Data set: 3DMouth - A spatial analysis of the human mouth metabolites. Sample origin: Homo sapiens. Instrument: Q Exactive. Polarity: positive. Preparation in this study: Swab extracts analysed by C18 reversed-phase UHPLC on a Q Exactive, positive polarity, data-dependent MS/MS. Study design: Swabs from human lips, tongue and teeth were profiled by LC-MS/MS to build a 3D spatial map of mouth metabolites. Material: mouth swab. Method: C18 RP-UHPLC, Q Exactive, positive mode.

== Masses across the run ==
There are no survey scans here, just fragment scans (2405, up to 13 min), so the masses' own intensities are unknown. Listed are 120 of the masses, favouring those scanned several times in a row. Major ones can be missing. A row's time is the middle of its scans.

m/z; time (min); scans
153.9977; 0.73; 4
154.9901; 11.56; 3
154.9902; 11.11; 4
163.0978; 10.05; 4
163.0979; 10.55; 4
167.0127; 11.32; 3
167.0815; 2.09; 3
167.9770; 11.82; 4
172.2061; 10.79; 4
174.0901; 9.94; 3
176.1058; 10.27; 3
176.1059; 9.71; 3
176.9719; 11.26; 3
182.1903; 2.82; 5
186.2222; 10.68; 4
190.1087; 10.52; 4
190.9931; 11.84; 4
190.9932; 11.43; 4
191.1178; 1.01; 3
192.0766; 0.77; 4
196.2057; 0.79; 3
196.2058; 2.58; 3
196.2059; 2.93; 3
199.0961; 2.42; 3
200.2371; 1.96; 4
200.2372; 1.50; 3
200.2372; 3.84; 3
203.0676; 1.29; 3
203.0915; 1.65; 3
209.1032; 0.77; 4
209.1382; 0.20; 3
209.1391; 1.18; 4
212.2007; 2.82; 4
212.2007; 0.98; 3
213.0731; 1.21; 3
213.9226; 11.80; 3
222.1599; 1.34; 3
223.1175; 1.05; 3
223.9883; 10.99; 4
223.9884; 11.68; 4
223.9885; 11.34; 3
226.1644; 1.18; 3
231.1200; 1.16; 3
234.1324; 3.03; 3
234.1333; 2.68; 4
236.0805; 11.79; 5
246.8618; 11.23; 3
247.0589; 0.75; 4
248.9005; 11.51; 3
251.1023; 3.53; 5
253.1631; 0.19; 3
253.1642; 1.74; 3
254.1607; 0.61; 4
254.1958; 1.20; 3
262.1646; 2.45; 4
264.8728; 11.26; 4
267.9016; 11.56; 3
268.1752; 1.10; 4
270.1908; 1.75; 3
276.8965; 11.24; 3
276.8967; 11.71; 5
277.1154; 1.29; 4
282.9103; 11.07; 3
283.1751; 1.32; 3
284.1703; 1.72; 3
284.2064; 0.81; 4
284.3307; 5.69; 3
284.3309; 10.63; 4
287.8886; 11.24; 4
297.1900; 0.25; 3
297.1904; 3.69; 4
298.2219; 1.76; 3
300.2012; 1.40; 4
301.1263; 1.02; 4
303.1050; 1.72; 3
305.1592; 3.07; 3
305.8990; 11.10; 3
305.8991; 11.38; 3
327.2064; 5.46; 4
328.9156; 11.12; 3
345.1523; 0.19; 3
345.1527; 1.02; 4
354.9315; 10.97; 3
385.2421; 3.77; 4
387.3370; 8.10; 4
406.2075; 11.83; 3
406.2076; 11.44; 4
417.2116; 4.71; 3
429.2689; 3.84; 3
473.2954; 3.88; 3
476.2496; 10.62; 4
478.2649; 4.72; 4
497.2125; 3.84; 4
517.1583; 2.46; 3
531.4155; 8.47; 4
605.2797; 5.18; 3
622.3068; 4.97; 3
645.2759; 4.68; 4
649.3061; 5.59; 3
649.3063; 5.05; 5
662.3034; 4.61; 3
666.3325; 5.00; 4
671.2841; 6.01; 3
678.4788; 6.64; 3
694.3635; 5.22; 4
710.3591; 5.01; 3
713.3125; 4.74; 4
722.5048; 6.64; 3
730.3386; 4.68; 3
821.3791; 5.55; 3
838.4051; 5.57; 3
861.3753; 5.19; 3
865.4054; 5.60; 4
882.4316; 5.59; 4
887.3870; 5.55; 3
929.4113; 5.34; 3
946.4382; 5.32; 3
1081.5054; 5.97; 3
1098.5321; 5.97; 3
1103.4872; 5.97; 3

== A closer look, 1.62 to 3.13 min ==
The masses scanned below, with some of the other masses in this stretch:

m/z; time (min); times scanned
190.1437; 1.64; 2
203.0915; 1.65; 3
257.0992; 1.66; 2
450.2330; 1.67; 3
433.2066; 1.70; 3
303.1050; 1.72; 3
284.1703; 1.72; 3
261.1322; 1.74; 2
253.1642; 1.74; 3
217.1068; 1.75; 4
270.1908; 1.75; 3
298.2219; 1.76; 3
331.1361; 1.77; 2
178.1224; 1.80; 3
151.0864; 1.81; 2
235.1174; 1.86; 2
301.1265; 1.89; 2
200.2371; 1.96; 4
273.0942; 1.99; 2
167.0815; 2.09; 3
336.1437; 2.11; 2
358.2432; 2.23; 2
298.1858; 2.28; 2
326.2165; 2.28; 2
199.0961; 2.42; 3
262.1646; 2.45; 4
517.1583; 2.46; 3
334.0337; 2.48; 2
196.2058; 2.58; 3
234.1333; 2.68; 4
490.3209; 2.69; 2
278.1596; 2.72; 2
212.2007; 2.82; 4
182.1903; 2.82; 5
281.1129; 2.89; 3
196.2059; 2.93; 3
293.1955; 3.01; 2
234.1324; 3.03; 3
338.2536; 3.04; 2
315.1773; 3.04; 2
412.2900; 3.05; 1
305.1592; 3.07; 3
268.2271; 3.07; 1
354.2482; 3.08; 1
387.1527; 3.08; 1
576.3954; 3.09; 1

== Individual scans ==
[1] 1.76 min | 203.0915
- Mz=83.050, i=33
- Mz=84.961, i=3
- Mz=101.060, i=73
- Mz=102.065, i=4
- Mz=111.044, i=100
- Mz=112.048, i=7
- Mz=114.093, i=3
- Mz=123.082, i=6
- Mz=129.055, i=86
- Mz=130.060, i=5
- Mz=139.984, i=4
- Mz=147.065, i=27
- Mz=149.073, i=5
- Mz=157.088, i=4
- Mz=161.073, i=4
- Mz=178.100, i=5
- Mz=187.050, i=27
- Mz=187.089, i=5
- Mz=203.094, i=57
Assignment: Ion formula C9H15O5+; adduct and structure open. A better scan would help confirm this.
Chance of each structure: 6-(2,3-dihydroxypropoxy)-6-oxohexanoic acid, O=C(O)CCCCC(=O)OCC(O)CO as [M+H-H2O]+: 7% | 6-(oxiran-2-ylmethoxy)-6-oxohexanoic acid, O=C(O)CCCCC(=O)OCC1CO1 as [M+H]+: 3% | O=C1CCCCC(=O)OCC(O)CO1 as [M+H]+ (in silico): 3% | not listed: 87%

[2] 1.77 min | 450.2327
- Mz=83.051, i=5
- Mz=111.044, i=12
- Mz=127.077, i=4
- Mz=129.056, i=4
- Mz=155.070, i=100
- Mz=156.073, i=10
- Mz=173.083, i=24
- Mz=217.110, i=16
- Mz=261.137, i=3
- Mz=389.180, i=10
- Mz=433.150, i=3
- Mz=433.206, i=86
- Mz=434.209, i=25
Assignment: [M+NH4]+ of C20H32O10, probably 1,4,7,14,17,20-hexaoxacyclohexacosane-8,13,21,26-tetrone, O=C1CCCCC(=O)OCCOCCOC(=O)CCCCC(=O)OCCOCCO1.
Chance of each structure for C20H32O10 [M+NH4]+: 1,4,7,14,17,20-hexaoxacyclohexacosane-8,13,21,26-tetrone, O=C1CCCCC(=O)OCCOCCOC(=O)CCCCC(=O)OCCOCCO1: 74% | not listed: 26%

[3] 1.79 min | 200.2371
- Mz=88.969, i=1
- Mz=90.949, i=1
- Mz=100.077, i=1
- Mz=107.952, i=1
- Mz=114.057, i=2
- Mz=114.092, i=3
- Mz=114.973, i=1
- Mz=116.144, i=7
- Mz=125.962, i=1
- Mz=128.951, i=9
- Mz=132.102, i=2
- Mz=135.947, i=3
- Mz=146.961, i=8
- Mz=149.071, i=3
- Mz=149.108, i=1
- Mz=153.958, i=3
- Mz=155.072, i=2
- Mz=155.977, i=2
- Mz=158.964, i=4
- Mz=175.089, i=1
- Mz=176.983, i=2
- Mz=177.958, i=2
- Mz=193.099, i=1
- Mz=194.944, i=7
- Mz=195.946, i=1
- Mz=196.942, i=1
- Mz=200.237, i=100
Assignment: Ion formula C13H30N+; adduct and structure open. A better scan would help confirm this.

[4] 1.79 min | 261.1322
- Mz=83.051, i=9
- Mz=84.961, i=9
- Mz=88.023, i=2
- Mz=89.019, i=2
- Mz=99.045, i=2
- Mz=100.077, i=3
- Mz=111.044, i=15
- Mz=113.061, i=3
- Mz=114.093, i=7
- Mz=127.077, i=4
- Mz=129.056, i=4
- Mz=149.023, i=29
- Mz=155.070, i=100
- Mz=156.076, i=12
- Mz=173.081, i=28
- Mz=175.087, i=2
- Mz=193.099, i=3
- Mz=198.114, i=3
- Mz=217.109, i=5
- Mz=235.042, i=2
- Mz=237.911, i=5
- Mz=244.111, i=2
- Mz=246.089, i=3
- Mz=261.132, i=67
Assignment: Probably not a sample metabolite as such: magnesium adduct ion, MgC12H19N3O2+.

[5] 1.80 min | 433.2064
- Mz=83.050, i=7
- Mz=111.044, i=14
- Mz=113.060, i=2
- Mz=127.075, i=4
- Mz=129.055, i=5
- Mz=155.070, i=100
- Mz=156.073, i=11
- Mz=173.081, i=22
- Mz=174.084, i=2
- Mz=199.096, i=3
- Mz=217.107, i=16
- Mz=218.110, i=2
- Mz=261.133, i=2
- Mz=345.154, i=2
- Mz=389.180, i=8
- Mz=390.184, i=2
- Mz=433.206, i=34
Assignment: Assigned product ions: 389.180 C18H29O9+, 217.107 C10H17O5+, 173.081 C8H13O4+, 111.044 C6H7O2+. [M+H]+ of C20H32O10; best candidate, uncertain: 1,4,7,14,17,20-hexaoxacyclohexacosane-8,13,21,26-tetrone, O=C1CCCCC(=O)OCCOCCOC(=O)CCCCC(=O)OCCOCCO1.
Chance of each structure for C20H32O10 [M+H]+: 1,4,7,14,17,20-hexaoxacyclohexacosane-8,13,21,26-tetrone, O=C1CCCCC(=O)OCCOCCOC(=O)CCCCC(=O)OCCOCCO1: 67% | not listed: 33%

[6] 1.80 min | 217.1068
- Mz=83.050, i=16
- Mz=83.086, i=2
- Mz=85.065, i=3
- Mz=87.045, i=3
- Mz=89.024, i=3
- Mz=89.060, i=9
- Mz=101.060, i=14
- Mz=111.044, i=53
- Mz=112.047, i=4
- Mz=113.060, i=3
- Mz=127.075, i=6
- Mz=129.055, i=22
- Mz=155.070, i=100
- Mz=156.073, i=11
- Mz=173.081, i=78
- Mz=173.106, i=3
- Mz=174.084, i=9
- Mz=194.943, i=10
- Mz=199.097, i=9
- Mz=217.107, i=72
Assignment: Fragment formulas: 173.081 C8H13O4+, 111.044 C6H7O2+. [M+H]+ of C10H16O5; best candidate, uncertain: Lactone G (AA-DEG), O=C1CCCCC(=O)OCCOCCO1.
Chance of each structure for C10H16O5 [M+H]+: Lactone G (AA-DEG), O=C1CCCCC(=O)OCCOCCO1: 63% | not listed: 37%

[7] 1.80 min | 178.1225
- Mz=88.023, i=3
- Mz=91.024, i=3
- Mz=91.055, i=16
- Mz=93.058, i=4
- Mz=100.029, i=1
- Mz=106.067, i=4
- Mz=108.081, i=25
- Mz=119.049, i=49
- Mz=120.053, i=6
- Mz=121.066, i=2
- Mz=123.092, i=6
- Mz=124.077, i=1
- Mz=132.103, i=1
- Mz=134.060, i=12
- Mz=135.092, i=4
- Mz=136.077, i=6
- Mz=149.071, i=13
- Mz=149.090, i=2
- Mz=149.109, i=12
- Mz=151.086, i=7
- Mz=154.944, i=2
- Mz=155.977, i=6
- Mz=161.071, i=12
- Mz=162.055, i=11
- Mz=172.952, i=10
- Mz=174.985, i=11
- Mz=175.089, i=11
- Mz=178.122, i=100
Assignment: Peaks explained: 119.049 C8H7O+, 108.081 C7H10N+. Likely formula C11H15NO ([M+H]+, ion C11H16NO+).

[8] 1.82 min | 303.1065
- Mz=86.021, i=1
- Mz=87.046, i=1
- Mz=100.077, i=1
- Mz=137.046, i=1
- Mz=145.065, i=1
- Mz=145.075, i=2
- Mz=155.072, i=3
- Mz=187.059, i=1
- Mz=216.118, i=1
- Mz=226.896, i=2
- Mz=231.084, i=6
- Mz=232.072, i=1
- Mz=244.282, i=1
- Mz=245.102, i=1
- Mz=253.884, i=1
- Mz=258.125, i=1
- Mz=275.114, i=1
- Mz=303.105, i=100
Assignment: Ion formula probably C12H16N4NaO4+. A better scan would help confirm this.

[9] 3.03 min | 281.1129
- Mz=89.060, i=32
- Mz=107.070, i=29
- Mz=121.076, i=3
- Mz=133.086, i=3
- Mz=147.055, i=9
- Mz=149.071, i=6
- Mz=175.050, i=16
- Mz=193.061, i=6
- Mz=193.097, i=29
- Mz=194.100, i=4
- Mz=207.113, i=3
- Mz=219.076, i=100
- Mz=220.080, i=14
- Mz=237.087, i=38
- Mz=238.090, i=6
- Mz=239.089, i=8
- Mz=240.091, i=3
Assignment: Ion formula probably C13H17N2O5+. A better scan would help confirm this.
Chance of each structure: Cc1ccc(NC(=O)OCCO)cc1NC(=O)OCCO as [M+H-H2O]+: 27% | C=COC(=O)Nc1cc(NC(=O)OCCO)ccc1C as [M+H]+ (in silico): 3% | not listed: 70%

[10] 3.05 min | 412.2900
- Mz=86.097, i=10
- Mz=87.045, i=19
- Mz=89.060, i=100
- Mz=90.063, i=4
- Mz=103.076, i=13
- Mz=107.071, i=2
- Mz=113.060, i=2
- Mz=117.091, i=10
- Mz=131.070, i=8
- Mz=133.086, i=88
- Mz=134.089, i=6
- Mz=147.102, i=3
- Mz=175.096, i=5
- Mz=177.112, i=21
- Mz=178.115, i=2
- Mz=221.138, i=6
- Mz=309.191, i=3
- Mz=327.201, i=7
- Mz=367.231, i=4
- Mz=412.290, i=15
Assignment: Fragments: 177.112 C8H17O4+, 89.060 C4H9O2+. Ion formula probably C19H42NO8+.

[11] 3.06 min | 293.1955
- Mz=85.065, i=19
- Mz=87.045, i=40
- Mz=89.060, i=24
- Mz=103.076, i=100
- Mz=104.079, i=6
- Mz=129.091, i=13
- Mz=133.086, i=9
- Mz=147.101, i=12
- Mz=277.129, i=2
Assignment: Fragments: 103.076 C5H11O2+, 87.045 C4H7O2+. Likely formula C14H28O6 ([M+H]+, ion C14H29O6+).
Chance of each structure for C14H28O6 [M+H]+: C=CCOCCOCCOCCOCCOCCOC: 47% | 2,12-dimethyl-1,4,7,10,13,16-hexaoxacyclooctadecane, CC1COCCOCCOCC(C)OCCOCCO1: 3% | not listed: 50%

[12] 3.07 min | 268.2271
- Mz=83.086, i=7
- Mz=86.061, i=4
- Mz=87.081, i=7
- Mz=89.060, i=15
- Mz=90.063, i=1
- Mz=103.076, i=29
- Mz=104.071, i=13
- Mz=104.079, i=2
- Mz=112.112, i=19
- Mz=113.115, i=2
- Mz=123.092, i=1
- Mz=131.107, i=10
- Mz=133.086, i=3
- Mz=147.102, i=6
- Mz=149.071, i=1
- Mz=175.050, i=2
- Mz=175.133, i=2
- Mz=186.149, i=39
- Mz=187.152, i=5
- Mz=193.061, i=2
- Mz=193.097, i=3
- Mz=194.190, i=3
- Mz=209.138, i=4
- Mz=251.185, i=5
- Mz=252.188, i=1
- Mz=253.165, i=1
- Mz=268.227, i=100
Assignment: Ion formula C16H30NO2+; adduct and structure open. A better scan would help confirm this.

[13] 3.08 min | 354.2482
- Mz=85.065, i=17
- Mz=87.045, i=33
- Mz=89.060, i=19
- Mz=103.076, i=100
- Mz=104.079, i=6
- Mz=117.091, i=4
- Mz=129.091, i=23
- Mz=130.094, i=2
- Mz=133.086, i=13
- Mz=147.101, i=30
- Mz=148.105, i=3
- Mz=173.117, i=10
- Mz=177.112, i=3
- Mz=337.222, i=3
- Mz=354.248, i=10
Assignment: Assigned product ions: 147.101 C7H15O3+, 103.076 C5H11O2+, 87.045 C4H7O2+. Likely formula C16H32O7 ([M+NH4]+, ion C16H36NO7+).

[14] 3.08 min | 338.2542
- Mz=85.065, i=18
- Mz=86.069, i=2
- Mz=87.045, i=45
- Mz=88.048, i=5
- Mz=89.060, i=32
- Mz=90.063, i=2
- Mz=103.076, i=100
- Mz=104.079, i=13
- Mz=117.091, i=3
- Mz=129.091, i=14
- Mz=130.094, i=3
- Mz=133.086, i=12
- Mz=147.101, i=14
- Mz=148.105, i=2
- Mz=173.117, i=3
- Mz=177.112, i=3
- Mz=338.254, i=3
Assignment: Fragments: 103.076 C5H11O2+, 89.060 C4H9O2+, 87.045 C4H7O2+. Ion formula probably C16H36NO6+.
Chance of each structure for C16H32O6 [M+NH4]+: C=CCOCCOCCOCCOCCOCCOC(C)C: 13% | C=CCOCCOCCOCCOCCOCCOCCC (in silico): 9% | not listed: 78%

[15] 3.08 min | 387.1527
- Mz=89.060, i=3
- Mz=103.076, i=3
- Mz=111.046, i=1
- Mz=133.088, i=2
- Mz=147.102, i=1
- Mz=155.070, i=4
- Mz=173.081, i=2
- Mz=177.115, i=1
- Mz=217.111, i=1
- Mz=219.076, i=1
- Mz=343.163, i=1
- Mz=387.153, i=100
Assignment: Ion formula probably C18H24N2NaO6+. Another ion of the same compound would help confirm this.

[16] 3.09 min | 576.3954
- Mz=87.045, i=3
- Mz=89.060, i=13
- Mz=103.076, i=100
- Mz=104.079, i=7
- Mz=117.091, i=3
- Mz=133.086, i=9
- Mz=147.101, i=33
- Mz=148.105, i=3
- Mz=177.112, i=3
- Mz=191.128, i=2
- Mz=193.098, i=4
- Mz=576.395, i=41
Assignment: Peaks explained: 147.101 C7H15O3+, 103.076 C5H11O2+, 89.060 C4H9O2+. Likely formula C26H54O12 ([M+NH4]+, ion C26H58NO12+). Class: Organooxygen compounds.
Chance of each structure for C26H54O12 [M+NH4]+: COCCOCCOCCOCCOCCOCCOCCOCCOCCOCCOCCOC(C)C: 47% | CCCOCCOCCOCCOCCOCCOCCOCCOCCOCCOCCOCCOC: 10% | CCOCCOCCOCCOCCOCCOCCOCCOCCOCCOCCOCCOCC: 3% | not listed: 40%

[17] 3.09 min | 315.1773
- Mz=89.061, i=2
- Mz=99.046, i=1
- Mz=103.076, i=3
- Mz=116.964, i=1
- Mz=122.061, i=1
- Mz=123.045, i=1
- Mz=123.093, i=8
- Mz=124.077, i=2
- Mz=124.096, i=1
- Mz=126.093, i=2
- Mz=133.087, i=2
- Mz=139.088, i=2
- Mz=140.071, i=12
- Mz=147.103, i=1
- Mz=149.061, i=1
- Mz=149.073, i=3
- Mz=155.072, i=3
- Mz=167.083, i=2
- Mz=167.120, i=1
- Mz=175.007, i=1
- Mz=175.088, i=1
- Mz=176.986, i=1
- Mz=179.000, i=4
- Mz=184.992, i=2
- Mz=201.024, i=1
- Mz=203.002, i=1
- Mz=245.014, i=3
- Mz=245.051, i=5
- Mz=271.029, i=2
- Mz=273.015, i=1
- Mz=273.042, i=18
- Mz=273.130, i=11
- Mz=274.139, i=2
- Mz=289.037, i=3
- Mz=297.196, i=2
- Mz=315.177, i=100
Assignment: Comes out with scan 11, and together they fit one molecule, C14H28O6, as [M+H]+ there and [M+Na]+ here. So this ion is probably C14H28NaO6+.

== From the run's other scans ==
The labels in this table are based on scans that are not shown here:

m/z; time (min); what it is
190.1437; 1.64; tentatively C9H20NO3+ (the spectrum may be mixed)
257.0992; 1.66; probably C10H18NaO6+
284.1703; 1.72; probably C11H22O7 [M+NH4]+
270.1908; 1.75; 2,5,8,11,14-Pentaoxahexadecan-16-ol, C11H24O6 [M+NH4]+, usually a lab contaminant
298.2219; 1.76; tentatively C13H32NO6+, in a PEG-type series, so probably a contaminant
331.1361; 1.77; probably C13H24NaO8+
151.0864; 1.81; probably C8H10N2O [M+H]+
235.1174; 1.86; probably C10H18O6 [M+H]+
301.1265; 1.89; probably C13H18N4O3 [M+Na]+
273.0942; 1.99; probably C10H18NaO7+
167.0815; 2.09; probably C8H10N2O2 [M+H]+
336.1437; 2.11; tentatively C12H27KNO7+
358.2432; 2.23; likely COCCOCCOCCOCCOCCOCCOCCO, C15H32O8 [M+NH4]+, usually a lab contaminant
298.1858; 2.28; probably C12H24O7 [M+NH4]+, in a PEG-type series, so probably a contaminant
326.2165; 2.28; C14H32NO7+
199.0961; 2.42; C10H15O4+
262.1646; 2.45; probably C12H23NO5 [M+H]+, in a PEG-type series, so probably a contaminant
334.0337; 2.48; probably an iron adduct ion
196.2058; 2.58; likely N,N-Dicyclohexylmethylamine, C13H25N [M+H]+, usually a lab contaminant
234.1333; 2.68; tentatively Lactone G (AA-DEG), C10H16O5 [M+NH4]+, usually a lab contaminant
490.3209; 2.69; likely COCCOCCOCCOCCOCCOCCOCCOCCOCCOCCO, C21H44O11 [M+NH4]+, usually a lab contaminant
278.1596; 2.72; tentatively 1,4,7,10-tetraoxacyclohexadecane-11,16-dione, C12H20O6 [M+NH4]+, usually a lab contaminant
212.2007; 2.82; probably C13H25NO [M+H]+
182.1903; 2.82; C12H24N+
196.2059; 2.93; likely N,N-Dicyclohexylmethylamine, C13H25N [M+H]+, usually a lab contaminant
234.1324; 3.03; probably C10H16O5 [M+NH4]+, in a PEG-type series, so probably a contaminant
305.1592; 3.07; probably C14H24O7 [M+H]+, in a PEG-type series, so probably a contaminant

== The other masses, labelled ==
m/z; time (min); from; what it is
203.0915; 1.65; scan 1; probably C9H15O5+
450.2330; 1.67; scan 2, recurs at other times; likely 1,4,7,14,17,20-hexaoxacyclohexacosane-8,13,21,26-tetrone, C20H32O10 [M+NH4]+, usually a lab contaminant (perhaps background, or a peak's tail)
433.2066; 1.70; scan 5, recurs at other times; tentatively 1,4,7,14,17,20-hexaoxacyclohexacosane-8,13,21,26-tetrone, C20H32O10 [M+H]+, usually a lab contaminant (perhaps background, or a peak's tail)
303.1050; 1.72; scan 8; tentatively C12H16N4NaO4+
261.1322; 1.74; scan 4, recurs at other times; probably a magnesium adduct ion (perhaps background, or a peak's tail)
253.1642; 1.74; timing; probably [M+H]+ of the molecule that gives 270.1908 (2,5,8,11,14-Pentaoxahexadecan-16-ol), usually a lab contaminant
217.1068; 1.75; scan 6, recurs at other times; tentatively Lactone G (AA-DEG), C10H16O5 [M+H]+, usually a lab contaminant (perhaps background, or a peak's tail)
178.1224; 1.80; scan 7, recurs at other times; probably C11H15NO [M+H]+ (perhaps background, or a peak's tail)
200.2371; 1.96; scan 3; probably C13H30N+
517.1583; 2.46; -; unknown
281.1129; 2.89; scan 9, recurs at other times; tentatively C13H17N2O5+ (perhaps background, or a peak's tail)
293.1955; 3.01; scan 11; probably C14H28O6 [M+H]+, in a PEG-type series, so probably a contaminant
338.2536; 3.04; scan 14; tentatively C16H36NO6+, in a PEG-type series, so probably a contaminant
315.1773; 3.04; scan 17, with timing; probably [M+Na]+ of the molecule that gives 293.1955 (C14H28O6), in a PEG-type series, so probably a contaminant
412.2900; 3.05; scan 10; tentatively C19H42NO8+
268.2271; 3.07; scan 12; probably C16H30NO2+
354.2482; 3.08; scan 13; probably C16H32O7 [M+NH4]+, in a PEG-type series, so probably a contaminant
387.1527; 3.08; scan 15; tentatively C18H24N2NaO6+
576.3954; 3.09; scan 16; probably C26H54O12 [M+NH4]+, in a PEG-type series, so probably a contaminant

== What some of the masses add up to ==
- At 1.75 min, 2 masses probably come from one molecule, 2,5,8,11,14-Pentaoxahexadecan-16-ol (C11H24O6), usually a lab contaminant: 270.1908 [M+NH4]+ and 253.1642 [M+H]+.
- At 3.01 min, 2 masses probably come from one molecule, C14H28O6, in a PEG-type series, so probably a contaminant: 293.1955 [M+H]+ and 315.1773 [M+Na]+.